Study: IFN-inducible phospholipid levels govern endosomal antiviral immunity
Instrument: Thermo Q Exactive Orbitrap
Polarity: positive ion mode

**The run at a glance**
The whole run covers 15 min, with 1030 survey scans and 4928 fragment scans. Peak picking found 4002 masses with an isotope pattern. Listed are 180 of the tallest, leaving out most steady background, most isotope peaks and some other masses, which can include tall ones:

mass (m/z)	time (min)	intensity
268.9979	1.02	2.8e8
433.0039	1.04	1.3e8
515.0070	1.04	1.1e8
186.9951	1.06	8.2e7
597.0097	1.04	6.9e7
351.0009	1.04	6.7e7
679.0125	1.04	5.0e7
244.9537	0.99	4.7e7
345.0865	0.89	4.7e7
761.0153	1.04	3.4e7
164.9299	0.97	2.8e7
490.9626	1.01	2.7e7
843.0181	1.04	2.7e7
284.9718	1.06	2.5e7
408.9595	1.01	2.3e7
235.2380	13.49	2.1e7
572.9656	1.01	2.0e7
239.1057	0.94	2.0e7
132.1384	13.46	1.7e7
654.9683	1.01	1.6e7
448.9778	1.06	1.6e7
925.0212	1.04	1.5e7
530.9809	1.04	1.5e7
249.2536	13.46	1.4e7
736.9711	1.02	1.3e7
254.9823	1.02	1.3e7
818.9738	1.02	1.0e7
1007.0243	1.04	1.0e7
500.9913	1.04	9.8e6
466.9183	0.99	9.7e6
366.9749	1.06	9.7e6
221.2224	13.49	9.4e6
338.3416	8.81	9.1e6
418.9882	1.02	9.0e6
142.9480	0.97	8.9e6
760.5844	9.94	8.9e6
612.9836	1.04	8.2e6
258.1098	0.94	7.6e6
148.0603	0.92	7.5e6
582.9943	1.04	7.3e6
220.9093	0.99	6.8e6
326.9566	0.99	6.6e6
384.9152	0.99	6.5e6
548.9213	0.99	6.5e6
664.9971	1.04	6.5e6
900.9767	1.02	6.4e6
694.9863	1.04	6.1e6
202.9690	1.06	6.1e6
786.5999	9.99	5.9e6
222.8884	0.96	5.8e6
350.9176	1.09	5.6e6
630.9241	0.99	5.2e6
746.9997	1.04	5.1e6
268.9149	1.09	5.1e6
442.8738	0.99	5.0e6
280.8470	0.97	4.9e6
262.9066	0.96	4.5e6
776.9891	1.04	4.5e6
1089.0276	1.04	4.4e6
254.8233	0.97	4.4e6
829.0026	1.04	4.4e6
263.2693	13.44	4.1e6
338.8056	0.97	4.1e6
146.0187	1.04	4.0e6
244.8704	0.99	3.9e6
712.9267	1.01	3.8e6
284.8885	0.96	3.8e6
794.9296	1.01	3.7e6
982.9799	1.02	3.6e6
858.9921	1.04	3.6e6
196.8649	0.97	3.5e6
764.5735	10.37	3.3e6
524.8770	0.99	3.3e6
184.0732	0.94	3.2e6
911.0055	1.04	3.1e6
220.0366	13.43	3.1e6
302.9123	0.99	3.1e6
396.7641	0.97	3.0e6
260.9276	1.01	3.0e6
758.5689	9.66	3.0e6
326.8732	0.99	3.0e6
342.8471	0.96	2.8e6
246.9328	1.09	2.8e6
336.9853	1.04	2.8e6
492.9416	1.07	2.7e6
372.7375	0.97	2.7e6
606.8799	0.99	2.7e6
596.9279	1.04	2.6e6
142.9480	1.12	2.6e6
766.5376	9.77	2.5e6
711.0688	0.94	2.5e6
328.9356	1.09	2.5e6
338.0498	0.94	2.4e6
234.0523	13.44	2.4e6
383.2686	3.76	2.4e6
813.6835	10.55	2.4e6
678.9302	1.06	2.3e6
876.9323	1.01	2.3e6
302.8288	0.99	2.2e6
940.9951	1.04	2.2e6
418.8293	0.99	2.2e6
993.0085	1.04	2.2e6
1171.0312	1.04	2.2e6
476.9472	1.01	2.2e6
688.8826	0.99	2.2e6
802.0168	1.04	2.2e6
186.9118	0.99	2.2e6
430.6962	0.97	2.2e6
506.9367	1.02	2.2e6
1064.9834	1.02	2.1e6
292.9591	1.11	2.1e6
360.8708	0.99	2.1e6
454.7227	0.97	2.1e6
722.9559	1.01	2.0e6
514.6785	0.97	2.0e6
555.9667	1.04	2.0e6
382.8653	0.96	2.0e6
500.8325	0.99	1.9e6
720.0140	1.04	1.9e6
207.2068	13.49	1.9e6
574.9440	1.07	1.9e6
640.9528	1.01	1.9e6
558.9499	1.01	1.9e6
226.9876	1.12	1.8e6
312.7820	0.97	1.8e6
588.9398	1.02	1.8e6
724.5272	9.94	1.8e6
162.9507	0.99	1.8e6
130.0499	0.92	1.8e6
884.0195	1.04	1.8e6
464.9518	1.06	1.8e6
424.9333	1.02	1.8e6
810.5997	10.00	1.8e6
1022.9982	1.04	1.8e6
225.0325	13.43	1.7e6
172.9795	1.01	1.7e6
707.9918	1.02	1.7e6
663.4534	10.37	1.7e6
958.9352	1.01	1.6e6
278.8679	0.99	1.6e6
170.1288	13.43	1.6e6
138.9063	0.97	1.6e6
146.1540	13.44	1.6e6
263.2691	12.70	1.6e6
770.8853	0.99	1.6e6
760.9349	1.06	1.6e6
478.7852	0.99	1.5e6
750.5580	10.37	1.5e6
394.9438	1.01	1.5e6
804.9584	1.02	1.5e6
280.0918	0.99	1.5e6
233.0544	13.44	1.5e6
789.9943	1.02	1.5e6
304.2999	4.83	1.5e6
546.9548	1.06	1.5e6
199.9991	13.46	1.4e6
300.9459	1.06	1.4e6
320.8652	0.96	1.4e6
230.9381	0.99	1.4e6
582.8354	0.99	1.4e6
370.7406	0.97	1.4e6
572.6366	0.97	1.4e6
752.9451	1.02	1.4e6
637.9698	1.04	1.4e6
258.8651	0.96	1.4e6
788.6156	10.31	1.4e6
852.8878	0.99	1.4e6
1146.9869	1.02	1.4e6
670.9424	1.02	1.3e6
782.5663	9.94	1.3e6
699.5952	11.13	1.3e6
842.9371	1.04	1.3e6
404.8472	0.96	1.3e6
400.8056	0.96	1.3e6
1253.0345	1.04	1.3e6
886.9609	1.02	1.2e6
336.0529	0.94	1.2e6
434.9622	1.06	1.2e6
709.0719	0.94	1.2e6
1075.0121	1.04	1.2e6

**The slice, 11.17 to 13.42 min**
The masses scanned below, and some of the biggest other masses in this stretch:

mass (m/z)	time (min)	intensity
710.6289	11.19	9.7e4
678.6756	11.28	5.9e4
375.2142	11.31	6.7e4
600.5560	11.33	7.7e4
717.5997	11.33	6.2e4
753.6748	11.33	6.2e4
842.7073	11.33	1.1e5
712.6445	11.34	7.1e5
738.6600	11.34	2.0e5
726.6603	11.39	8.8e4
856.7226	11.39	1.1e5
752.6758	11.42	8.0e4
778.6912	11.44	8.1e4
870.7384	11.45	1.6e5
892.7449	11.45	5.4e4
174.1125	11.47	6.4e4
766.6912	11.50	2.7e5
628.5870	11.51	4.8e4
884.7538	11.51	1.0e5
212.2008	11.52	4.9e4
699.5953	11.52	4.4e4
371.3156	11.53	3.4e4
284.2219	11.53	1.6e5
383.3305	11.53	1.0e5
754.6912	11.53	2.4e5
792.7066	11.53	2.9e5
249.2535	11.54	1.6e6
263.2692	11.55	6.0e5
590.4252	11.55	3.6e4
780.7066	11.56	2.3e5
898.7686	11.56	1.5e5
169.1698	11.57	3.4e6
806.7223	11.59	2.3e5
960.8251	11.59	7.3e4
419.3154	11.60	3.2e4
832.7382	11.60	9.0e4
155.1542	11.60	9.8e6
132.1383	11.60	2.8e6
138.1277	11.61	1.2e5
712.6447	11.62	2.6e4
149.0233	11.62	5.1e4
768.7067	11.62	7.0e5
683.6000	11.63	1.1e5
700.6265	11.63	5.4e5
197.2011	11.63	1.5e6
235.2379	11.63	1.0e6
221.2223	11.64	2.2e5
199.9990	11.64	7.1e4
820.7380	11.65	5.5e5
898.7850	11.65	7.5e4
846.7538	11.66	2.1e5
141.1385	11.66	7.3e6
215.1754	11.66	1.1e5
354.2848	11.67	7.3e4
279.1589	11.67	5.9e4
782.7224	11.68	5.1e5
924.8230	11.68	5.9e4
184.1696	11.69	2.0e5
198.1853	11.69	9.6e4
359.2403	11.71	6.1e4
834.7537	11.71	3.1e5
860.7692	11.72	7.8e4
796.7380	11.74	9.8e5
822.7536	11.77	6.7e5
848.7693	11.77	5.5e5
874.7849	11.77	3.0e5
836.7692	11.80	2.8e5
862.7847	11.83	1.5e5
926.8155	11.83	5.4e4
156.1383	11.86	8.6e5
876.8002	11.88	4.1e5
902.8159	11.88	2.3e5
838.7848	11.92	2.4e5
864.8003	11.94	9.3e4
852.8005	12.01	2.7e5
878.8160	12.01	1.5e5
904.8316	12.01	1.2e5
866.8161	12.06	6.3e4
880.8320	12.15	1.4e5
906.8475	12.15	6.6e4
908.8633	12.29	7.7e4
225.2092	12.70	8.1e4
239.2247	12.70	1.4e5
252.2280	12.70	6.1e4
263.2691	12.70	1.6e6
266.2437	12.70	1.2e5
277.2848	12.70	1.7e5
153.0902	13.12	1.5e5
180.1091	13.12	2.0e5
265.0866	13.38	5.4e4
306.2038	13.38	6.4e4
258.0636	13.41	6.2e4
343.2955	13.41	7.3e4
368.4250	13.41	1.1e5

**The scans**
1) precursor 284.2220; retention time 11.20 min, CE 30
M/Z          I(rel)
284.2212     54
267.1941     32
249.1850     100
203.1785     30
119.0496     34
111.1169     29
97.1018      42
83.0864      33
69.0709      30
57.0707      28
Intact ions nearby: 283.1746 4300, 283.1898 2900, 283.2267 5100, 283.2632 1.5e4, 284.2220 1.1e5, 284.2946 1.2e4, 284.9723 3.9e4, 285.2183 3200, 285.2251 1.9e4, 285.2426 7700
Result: Neutral losses: H2O + NH3 to 249.1850. Tentative formulas, best first: C16H30NO3+ 0.65. If right, neutral C16H29NO3, [M+H]+. If C16H30NO3+: fragments: 249.1850 C16H25O2+, 119.0496 C8H7O+, 111.1169 C8H15+, 97.1018 C7H13+, 83.0864 C6H11+, 69.0709 C5H9+, 57.0707 C4H9+. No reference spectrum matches.

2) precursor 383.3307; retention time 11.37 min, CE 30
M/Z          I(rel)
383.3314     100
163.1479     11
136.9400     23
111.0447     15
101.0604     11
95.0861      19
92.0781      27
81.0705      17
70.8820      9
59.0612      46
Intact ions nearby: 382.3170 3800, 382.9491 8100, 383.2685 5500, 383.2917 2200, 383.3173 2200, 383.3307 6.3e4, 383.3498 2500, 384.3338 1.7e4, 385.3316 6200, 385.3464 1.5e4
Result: Composition C27H43O+; not identified further. This scan alone may not settle the call.

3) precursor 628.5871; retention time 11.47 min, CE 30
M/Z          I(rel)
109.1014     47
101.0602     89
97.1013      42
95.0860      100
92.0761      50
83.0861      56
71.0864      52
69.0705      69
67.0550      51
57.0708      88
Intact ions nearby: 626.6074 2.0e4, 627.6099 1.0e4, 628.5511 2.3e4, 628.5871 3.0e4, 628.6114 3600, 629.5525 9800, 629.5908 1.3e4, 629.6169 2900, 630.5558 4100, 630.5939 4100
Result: Tentative composition C38H78NO5+.
Fragment ions:
- 57.0708 C4H9+
- 67.0550 C5H7+
- 69.0705 C5H9+
- 71.0864 C5H11+
- 83.0861 C6H11+
- 95.0860 C7H11+
- 97.1013 C7H13+
- 101.0602 C5H9O2+
- 109.1014 C8H13+

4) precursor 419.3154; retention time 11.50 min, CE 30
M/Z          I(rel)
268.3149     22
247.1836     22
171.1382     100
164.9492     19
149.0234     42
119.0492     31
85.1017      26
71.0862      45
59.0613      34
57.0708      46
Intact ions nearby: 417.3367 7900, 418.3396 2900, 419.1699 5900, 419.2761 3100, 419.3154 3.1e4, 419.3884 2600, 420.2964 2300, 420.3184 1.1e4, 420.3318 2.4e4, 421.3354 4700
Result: C26H43O4+; most likely C26H42O4 as [M+H]+. No structure assigned. Likely class: Benzene and substituted derivatives.
Fragment ions:
- 57.0708 C4H9+
- 71.0862 C5H11+
- 85.1017 C6H13+
- 119.0492 C8H7O+
- 149.0234 C8H5O3+
- 171.1382 C10H19O2+
Possible structures for C26H42O4 [M+H]+ (probability):
- Diisononyl phthalate, CC(C)CCCCCCOC(=O)c1ccccc1C(=O)OCCCCCCC(C)C (25%)
- Octyl decyl phthalate, CCCCCCCCCCOC(=O)c1ccccc1C(=O)OCCCCCCCC (14%)
- Maxacalcitol, C=C1C(=CC=C2CCCC3(C)C2CCC3C(C)OCCC(C)(C)O)CC(O)CC1O (11%)
- Dinonyl phthalate, CCCCCCCCCOC(=O)c1ccccc1C(=O)OCCCCCCCCC (7%)
- Bis(3,5,5-trimethylhexyl) phthalate, CC(CCOC(=O)c1ccccc1C(=O)OCCC(C)CC(C)(C)C)CC(C)(C)C (3%)
- not listed (40%)

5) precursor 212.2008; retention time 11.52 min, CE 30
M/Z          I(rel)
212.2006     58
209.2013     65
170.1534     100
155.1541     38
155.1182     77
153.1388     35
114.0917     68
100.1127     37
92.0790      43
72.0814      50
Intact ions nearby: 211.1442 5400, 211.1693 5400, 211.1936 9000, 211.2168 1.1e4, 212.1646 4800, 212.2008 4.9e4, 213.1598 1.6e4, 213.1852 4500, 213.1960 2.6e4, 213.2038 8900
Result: C13H26NO+; most likely C13H25NO as [M+H]+. No structure assigned.

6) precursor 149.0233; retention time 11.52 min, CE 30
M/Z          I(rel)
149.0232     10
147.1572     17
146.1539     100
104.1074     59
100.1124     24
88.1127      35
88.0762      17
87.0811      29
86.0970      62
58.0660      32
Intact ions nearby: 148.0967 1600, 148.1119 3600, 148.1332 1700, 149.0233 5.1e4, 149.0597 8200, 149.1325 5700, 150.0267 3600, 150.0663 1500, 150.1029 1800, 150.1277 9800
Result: No formula scored well. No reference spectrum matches.

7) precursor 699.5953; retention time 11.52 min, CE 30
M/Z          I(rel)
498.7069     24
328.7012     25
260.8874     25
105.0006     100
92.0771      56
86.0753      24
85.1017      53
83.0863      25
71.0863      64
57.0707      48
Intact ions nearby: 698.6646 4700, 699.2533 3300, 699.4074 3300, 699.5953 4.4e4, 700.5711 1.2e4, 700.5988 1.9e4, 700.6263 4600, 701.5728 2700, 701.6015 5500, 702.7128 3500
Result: By mass alone: 85.1017 C6H13+, 83.0863 C6H11+, 71.0863 C5H11+, 57.0707 C4H9+. No formula scored well. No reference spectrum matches.

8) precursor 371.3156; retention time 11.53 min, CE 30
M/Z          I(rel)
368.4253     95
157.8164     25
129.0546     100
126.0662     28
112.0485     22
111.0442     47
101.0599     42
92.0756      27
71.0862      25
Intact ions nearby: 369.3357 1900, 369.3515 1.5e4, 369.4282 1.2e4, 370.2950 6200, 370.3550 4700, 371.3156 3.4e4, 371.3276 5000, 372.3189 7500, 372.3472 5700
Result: Likely Di(2-ethylhexyl) adipate, CCCCC(CC)COC(=O)CCCCC(=O)OCC(CC)CCCC (C22H42O4, [M+H]+). Likely class: Fatty Acyls.
Fragment ions:
- 71.0862 C5H11+
- 101.0599 C5H9O2+
- 111.0442 C6H7O2+
- 129.0546 C6H9O3+
Possible structures for C22H42O4 [M+H]+ (probability):
- Di(2-ethylhexyl) adipate, CCCCC(CC)COC(=O)CCCCC(=O)OCC(CC)CCCC (78%)
- Dioctyl adipate, CCCCCCCCOC(=O)CCCCC(=O)OCCCCCCCC (5%)
- not listed (17%)

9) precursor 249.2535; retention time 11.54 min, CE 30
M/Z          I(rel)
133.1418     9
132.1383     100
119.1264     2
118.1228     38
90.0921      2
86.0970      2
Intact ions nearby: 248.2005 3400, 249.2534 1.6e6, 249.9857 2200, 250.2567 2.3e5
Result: By mass alone: 132.1383 C7H18NO+, 118.1228 C6H16NO+. No formula scored well. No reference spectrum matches.

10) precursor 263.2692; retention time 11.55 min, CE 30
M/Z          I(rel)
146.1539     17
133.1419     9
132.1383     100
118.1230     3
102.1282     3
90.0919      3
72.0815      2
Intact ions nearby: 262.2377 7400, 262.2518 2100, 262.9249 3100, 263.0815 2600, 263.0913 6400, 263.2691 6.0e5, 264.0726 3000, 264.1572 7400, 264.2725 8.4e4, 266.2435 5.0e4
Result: Composition C14H35N2O2+; not identified further. Likely class: Organonitrogen compounds. This ion alone may not settle the call.
Fragment ions:
- 132.1383 C7H18NO+ (loss of C7H17NO)
- 146.1539 C8H20NO+ (loss of C6H15NO)

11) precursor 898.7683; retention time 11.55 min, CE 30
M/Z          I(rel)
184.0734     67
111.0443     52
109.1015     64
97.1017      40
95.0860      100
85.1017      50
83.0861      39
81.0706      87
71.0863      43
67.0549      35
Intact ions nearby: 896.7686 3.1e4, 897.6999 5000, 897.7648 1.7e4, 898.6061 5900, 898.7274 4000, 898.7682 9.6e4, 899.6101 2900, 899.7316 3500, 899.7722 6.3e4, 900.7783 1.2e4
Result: By mass alone: 111.0443 C6H7O2+, 109.1015 C8H13+, 97.1017 C7H13+, 95.0860 C7H11+, 85.1017 C6H13+, 83.0861 C6H11+, 81.0706 C6H9+, 71.0863 C5H11+, 67.0549 C5H7+. No formula scored well. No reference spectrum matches.

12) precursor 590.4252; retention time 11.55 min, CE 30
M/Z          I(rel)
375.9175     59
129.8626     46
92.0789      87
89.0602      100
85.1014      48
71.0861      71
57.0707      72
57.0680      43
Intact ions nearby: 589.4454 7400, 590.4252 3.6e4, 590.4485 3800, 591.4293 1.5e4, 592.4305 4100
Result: Tentative composition C31H60NO9+. This scan alone may not settle the call.
Fragment ions:
- 57.0707 C4H9+
- 71.0861 C5H11+
- 85.1014 C6H13+
Possible structures for C31H56O9 [M+NH4]+ (probability):
- CCCCCCCCCc1ccc(OCCOCCOCCOCCOCCOCCOCCOCCO)cc1 (23%)
- not listed (77%)

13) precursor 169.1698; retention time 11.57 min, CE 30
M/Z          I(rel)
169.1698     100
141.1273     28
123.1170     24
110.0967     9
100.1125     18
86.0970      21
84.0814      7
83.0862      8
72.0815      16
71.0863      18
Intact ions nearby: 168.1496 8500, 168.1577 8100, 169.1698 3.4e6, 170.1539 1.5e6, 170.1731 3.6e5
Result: Tentative composition C10H21N2+.
Fragment ions:
- 71.0863 C5H11+ (loss of C5H10N2)
- 72.0815 C4H10N+ (loss of C6H11N)
- 83.0862 C6H11+ (loss of C4H10N2)
- 84.0814 C5H10N+ (loss of C5H11N)
- 86.0970 C5H12N+ (loss of C5H9N)
- 100.1125 C6H14N+ (loss of C4H7N)
- 110.0967 C7H12N+ (loss of C3H9N)
- 123.1170 C9H15+ (loss of CH6N2)
- 169.1698 C10H21N2+ (precursor)

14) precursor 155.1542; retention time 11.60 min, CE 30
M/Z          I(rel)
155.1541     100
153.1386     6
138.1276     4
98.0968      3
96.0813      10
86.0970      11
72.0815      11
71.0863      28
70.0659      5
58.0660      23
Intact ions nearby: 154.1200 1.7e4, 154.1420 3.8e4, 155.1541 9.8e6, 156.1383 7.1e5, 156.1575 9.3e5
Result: Composition C9H19N2+; not identified further.
Fragment ions:
- 58.0660 C3H8N+ (loss of C6H11N)
- 70.0659 C4H8N+ (loss of C5H11N)
- 71.0863 C5H11+ (loss of C4H8N2)
- 72.0815 C4H10N+ (loss of C5H9N)
- 86.0970 C5H12N+ (loss of C4H7N)
- 96.0813 C6H10N+ (loss of C3H9N)
- 98.0968 C6H12N+ (loss of C3H7N)
- 138.1276 C9H16N+ (loss of NH3)
- 155.1541 C9H19N2+ (precursor)

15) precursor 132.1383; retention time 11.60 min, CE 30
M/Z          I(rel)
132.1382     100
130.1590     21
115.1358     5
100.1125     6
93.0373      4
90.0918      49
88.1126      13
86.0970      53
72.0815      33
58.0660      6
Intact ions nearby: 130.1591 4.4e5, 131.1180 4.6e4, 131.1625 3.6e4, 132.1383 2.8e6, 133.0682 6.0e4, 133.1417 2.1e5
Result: Composition C7H18NO+; not identified further. Likely class: Organonitrogen compounds.
Fragment ions:
- 58.0660 C3H8N+ (loss of C4H10O)
- 72.0815 C4H10N+ (loss of C3H8O)
- 86.0970 C5H12N+ (loss of C2H6O)
- 88.1126 C5H14N+ (loss of C2H4O)
- 90.0918 C4H12NO+ (loss of C3H6)
- 100.1125 C6H14N+ (loss of CH4O)
- 132.1382 C7H18NO+ (precursor)
Possible structures for C7H18NO [M]+ (probability):
- hydroxy-methyl-dipropylazanium, CCC[N+](C)(O)CCC (16%)
- 2-hydroxyethyl-dimethyl-propylazanium, CCC[N+](C)(C)CCO (9%)
- not listed (75%)

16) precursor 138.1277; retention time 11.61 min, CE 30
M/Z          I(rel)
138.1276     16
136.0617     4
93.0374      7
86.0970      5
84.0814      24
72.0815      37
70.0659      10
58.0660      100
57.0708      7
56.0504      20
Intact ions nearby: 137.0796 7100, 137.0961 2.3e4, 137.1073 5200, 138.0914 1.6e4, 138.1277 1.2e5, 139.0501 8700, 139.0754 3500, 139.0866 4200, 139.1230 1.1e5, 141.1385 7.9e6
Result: Composition C9H16N+; not identified further.
Fragment ions:
- 56.0504 C3H6N+ (loss of C6H10)
- 57.0708 C4H9+ (loss of C5H7N)
- 58.0660 C3H8N+ (loss of C6H8)
- 70.0659 C4H8N+ (loss of C5H8)
- 72.0815 C4H10N+ (loss of C5H6)
- 84.0814 C5H10N+ (loss of C4H6)
- 86.0970 C5H12N+ (loss of C4H4)
- 138.1276 C9H16N+ (precursor)

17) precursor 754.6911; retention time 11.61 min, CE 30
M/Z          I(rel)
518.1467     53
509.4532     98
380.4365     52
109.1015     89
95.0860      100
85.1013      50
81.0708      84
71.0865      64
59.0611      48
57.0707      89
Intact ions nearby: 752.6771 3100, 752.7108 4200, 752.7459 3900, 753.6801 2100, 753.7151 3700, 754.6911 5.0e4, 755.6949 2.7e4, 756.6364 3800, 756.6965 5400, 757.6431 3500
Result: C46H92NO6+; most likely C46H88O6 as [M+NH4]+. No structure assigned. Likely class: Glycerolipids.
Fragment ions:
- 57.0707 C4H9+
- 71.0865 C5H11+
- 81.0708 C6H9+
- 85.1013 C6H13+
- 95.0860 C7H11+
- 109.1015 C8H13+

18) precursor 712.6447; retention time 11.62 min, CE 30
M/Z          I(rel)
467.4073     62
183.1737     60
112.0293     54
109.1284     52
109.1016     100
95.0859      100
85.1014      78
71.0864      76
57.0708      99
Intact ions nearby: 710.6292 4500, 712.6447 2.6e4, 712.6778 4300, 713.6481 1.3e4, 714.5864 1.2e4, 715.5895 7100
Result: C43H86NO6+; most likely C43H82O6 as [M+NH4]+. No structure assigned. Likely class: Glycerolipids.
Fragment ions:
- 57.0708 C4H9+
- 71.0864 C5H11+
- 85.1014 C6H13+
- 95.0859 C7H11+
- 109.1016 C8H13+

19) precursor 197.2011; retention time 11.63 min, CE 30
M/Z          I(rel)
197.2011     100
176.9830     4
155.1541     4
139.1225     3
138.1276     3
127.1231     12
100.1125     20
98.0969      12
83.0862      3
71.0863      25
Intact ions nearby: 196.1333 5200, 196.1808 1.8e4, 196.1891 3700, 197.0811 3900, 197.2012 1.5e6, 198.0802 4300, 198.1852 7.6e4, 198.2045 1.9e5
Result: C12H25N2+; most likely C12H24N2 as [M+H]+. No structure assigned.
Fragment ions:
- 71.0863 C5H11+ (loss of C7H14N2)
- 83.0862 C6H11+ (loss of C6H14N2)
- 98.0969 C6H12N+ (loss of C6H13N)
- 100.1125 C6H14N+ (loss of C6H11N)
- 127.1231 C7H15N2+ (loss of C5H10)
- 138.1276 C9H16N+ (loss of C3H9N)
- 155.1541 C9H19N2+ (loss of C3H6)
- 197.2011 C12H25N2+ (precursor)

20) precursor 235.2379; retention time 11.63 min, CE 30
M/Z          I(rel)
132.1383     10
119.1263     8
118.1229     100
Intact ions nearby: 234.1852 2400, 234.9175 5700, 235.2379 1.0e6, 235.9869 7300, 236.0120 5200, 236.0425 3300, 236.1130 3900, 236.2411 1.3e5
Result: Tentative composition C12H31N2O2+. The call may need more than this one scan.
Fragment ions:
- 118.1229 C6H16NO+ (loss of C6H15NO)
- 132.1383 C7H18NO+ (loss of C5H13NO)

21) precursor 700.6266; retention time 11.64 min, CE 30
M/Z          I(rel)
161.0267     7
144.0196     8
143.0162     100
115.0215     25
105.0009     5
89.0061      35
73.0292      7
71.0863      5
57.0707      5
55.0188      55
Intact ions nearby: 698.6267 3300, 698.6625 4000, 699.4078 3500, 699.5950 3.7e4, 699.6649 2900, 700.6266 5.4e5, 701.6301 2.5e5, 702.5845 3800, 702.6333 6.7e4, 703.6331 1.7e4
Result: By mass alone: 73.0292 C3H5O2+, 71.0863 C5H11+, 57.0707 C4H9+. No formula scored well. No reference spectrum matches.

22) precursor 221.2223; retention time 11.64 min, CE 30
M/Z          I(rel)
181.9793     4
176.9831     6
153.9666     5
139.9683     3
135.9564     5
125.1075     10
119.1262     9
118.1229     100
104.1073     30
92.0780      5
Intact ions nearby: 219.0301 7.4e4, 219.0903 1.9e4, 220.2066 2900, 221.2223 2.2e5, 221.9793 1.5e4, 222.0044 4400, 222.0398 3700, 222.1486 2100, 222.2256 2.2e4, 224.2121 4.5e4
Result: By mass alone: 118.1229 C6H16NO+, 104.1073 C5H14NO+. Often a marker: 104.1073 (choline); isomers are possible. No formula scored well. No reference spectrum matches.

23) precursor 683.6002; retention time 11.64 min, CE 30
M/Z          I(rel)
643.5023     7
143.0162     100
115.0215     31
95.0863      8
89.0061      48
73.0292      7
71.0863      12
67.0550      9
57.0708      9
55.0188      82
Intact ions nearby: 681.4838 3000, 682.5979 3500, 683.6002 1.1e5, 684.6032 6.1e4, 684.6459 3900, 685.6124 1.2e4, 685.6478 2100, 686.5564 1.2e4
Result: By mass alone: 95.0863 C7H11+, 73.0292 C3H5O2+, 71.0863 C5H11+, 67.0550 C5H7+. No formula scored well. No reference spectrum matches.

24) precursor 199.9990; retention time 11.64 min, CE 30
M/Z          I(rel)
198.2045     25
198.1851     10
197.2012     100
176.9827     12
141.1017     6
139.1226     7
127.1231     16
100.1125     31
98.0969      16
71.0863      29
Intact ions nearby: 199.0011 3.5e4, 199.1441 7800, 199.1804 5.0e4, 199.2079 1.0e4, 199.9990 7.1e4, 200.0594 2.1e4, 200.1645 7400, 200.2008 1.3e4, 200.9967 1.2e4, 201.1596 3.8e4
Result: No formula scored well. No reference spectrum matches. The spectrum may be mixed.

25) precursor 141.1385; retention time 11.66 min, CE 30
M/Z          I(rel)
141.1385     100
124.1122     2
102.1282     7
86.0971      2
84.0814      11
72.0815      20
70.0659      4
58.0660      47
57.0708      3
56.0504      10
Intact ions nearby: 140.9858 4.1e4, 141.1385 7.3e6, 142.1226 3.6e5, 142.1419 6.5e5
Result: C8H17N2+; most likely C8H16N2 as [M+H]+. No structure assigned.
Fragment ions:
- 56.0504 C3H6N+ (loss of C5H11N)
- 57.0708 C4H9+ (loss of C4H8N2)
- 58.0660 C3H8N+ (loss of C5H9N)
- 70.0659 C4H8N+ (loss of C4H9N)
- 72.0815 C4H10N+ (loss of C4H7N)
- 84.0814 C5H10N+ (loss of C3H7N)
- 86.0971 C5H12N+ (loss of C3H5N)
- 102.1282 C6H16N+ (loss of C2HN)
- 141.1385 C8H17N2+ (precursor)

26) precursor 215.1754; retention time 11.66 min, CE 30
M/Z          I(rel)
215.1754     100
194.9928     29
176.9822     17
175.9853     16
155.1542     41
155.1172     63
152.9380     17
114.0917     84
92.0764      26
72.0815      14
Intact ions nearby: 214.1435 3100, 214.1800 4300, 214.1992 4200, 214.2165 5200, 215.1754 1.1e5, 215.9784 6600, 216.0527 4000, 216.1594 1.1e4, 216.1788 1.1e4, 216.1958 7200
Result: C11H23N2O2+; most likely C11H22N2O2 as [M+H]+. No structure assigned.

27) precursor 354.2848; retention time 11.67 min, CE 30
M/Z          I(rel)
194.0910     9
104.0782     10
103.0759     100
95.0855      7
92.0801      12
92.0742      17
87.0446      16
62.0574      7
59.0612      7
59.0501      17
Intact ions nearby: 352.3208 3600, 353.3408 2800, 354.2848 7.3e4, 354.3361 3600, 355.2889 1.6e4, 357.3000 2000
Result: C17H40NO6+; most likely C17H36O6 as [M+NH4]+. No structure assigned. Likely class: Organooxygen compounds. This scan alone may not settle the call.
Fragment ions:
- 59.0501 C3H7O+
- 87.0446 C4H7O2+
- 95.0855 C7H11+
- 103.0759 C5H11O2+
Possible structures for C17H36O6 [M+NH4]+ (probability):
- CCCCOCCOCCOCOCCOCCOCCCC (38%)
- not listed (62%)

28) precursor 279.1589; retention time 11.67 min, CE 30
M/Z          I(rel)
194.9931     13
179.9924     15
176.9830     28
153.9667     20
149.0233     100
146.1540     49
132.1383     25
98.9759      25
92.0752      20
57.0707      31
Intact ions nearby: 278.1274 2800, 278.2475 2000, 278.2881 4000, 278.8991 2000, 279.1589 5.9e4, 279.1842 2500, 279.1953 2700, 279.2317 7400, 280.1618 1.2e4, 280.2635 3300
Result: [M+H]+ of C16H22O4; a weak lead is Dibutyl phthalate, CCCCOC(=O)c1ccccc1C(=O)OCCCC or something close to it. Some main peaks are unassigned, so the spectrum may be mixed.

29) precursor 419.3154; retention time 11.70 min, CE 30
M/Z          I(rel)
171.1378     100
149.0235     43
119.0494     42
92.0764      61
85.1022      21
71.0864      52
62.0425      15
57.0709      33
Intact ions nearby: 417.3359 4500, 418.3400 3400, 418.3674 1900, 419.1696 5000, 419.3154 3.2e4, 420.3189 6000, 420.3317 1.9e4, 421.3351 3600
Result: C26H43O4+; most likely C26H42O4 as [M+H]+. No structure assigned. Likely class: Benzene and substituted derivatives.
Fragment ions:
- 57.0709 C4H9+
- 71.0864 C5H11+
- 85.1022 C6H13+
- 119.0494 C8H7O+
- 149.0235 C8H5O3+
- 171.1378 C10H19O2+
Possible structures for C26H42O4 [M+H]+ (probability):
- Diisononyl phthalate, CC(C)CCCCCCOC(=O)c1ccccc1C(=O)OCCCCCCC(C)C (25%)
- Octyl decyl phthalate, CCCCCCCCCCOC(=O)c1ccccc1C(=O)OCCCCCCCC (14%)
- Maxacalcitol, C=C1C(=CC=C2CCCC3(C)C2CCC3C(C)OCCC(C)(C)O)CC(O)CC1O (11%)
- Dinonyl phthalate, CCCCCCCCCOC(=O)c1ccccc1C(=O)OCCCCCCCCC (7%)
- Bis(3,5,5-trimethylhexyl) phthalate, CC(CCOC(=O)c1ccccc1C(=O)OCCC(C)CC(C)(C)C)CC(C)(C)C (3%)
- not listed (40%)

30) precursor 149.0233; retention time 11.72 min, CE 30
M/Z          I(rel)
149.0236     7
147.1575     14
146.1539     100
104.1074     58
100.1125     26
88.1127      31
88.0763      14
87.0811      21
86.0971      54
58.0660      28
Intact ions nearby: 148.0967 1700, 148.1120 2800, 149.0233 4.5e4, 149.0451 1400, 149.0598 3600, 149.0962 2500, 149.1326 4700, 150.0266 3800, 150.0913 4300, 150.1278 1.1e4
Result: No formula scored well. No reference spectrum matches.

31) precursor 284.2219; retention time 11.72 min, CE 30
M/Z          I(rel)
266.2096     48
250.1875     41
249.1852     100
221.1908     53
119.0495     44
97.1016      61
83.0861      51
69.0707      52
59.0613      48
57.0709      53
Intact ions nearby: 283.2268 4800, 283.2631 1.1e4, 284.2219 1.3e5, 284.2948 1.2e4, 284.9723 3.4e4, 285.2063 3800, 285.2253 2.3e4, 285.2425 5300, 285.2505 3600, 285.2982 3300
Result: Composition C16H30NO3+; not identified further.
Fragment ions:
- 57.0709 C4H9+
- 69.0707 C5H9+
- 83.0861 C6H11+
- 97.1016 C7H13+ (loss of C9H17NO3)
- 119.0495 C8H7O+
- 221.1908 C15H25O+ (loss of CH5NO2)
- 249.1852 C16H25O2+ (loss of H2O + NH3)

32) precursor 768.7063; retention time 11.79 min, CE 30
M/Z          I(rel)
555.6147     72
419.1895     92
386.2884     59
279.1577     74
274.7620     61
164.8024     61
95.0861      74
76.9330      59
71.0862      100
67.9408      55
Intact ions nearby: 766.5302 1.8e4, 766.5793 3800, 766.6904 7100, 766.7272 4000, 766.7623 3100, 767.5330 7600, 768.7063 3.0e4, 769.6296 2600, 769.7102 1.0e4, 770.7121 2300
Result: Tentative composition C47H94NO6+.

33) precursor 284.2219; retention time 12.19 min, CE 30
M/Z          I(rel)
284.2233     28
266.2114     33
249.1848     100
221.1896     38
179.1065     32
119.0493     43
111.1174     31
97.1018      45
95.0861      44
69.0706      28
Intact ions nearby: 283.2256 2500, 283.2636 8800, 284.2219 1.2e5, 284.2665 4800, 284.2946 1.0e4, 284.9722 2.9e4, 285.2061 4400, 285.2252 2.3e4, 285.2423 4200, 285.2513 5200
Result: Tentative composition C16H30NO3+.

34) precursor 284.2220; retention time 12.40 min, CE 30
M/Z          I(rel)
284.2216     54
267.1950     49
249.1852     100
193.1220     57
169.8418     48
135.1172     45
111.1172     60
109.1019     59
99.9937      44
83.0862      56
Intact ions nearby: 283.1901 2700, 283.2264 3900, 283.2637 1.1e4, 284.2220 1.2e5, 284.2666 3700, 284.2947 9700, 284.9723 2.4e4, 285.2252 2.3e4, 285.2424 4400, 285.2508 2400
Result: Composition C16H30NO3+; not identified further.
Fragment ions:
- 83.0862 C6H11+
- 109.1019 C8H13+ (loss of C8H17NO3)
- 111.1172 C8H15+ (loss of C8H15NO3)
- 135.1172 C10H15+ (loss of C6H15NO3)
- 249.1852 C16H25O2+ (loss of H2O + NH3)
- 284.2216 C16H30NO3+ (precursor)

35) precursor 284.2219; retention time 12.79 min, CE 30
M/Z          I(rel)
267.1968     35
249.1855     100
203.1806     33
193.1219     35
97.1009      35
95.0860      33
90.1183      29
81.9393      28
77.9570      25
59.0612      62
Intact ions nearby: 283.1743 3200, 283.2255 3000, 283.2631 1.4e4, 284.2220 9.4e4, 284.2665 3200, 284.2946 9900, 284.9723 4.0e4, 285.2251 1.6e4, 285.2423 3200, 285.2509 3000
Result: Composition C16H30NO3+; not identified further.
Fragment ions:
- 95.0860 C7H11+ (loss of C9H19NO3)
- 97.1009 C7H13+ (loss of C9H17NO3)
- 203.1806 C15H23+
- 249.1855 C16H25O2+ (loss of H2O + NH3)
- 267.1968 C16H27O3+ (loss of NH3)

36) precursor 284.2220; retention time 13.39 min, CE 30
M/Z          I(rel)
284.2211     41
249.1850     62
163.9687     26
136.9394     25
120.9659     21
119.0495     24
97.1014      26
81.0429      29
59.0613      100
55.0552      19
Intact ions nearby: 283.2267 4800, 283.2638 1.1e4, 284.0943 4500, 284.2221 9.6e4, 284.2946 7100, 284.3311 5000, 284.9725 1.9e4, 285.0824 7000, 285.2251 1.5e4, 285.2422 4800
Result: Composition C16H30NO3+; not identified further. This scan alone may not settle the call.

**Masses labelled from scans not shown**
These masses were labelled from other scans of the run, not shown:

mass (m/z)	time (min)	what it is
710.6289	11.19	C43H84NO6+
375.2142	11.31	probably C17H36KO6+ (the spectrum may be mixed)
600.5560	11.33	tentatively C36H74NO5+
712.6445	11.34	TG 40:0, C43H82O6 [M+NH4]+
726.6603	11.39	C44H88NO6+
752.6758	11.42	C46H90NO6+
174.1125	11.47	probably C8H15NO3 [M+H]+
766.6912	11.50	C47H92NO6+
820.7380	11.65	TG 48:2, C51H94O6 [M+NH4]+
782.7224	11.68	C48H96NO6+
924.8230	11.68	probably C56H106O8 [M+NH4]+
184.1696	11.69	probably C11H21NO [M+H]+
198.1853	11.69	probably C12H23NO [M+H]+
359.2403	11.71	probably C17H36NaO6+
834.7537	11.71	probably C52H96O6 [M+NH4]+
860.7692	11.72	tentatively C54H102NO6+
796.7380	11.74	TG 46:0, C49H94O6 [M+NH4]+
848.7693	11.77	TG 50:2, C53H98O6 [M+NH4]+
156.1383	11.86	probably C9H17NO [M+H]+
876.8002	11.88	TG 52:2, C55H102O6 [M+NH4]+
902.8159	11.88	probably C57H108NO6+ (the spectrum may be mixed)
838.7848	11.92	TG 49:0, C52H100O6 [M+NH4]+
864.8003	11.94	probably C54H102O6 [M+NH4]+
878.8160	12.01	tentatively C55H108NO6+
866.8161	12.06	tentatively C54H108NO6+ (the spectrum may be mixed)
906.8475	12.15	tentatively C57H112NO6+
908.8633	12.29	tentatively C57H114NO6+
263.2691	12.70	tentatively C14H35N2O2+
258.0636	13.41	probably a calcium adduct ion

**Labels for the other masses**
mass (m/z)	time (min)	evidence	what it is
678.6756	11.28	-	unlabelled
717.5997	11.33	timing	probably [M+Na]+ of the molecule that gives 712.6445 (TG 40:0)
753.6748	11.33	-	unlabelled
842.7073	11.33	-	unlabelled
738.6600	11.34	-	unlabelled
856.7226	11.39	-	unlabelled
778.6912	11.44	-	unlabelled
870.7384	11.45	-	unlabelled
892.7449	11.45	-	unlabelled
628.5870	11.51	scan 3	tentatively C38H78NO5+
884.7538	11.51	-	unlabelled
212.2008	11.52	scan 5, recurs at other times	probably C13H25NO [M+H]+ (perhaps background, or a peak's tail)
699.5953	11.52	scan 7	unlabelled
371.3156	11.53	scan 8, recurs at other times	likely Di(2-ethylhexyl) adipate, C22H42O4 [M+H]+, usually a lab contaminant (perhaps background, or a peak's tail)
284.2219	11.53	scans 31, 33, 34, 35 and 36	C16H30NO3+
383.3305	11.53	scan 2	probably C27H43O+
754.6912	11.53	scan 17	probably C46H88O6 [M+NH4]+
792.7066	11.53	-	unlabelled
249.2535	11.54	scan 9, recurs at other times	unlabelled (perhaps background, or a peak's tail)
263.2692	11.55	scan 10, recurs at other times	probably C14H35N2O2+ (perhaps background, or a peak's tail)
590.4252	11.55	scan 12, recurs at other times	tentatively C31H60NO9+ (perhaps background, or a peak's tail)
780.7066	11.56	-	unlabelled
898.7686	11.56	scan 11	unlabelled
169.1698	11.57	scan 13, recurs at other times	tentatively C10H21N2+ (perhaps background, or a peak's tail)
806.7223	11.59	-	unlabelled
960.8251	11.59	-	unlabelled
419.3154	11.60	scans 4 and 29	probably C26H42O4 [M+H]+
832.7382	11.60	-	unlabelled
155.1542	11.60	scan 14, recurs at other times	C9H19N2+ (perhaps background, or a peak's tail)
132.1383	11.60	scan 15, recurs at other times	C7H18NO+ (perhaps background, or a peak's tail)
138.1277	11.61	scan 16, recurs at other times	C9H16N+ (perhaps background, or a peak's tail)
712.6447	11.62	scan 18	probably C43H82O6 [M+NH4]+
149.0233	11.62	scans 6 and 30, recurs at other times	unlabelled (perhaps background, or a peak's tail)
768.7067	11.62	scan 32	tentatively C47H94NO6+
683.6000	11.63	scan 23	unlabelled
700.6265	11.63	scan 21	unlabelled
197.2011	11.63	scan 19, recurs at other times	probably C12H24N2 [M+H]+ (perhaps background, or a peak's tail)
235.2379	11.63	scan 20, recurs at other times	tentatively C12H31N2O2+ (perhaps background, or a peak's tail)
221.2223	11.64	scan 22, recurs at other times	unlabelled (perhaps background, or a peak's tail)
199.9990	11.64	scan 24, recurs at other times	unlabelled (perhaps background, or a peak's tail)
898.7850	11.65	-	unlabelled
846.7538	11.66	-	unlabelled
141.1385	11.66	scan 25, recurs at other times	probably C8H16N2 [M+H]+ (perhaps background, or a peak's tail)
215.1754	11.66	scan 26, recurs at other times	probably C11H22N2O2 [M+H]+ (perhaps background, or a peak's tail)
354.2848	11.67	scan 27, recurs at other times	probably C17H36O6 [M+NH4]+ (perhaps background, or a peak's tail)
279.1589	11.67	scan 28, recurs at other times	tentatively Dibutyl phthalate or an isomer, C16H22O4 [M+H]+ (the spectrum may be mixed), usually a lab contaminant (perhaps background, or a peak's tail)
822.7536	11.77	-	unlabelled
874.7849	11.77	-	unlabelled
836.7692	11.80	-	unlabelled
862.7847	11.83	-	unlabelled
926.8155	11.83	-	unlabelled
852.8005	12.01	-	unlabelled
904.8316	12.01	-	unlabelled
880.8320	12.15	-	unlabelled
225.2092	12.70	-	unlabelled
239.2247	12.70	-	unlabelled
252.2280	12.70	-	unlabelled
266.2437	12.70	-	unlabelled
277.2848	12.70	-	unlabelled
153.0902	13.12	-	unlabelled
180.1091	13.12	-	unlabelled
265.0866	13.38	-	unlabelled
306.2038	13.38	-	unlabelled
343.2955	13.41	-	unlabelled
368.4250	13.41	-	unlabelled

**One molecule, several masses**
- At 11.34 min, 2 masses probably come from one molecule, TG 40:0 (C43H82O6): 712.6445 [M+NH4]+ and 717.5997 [M+Na]+.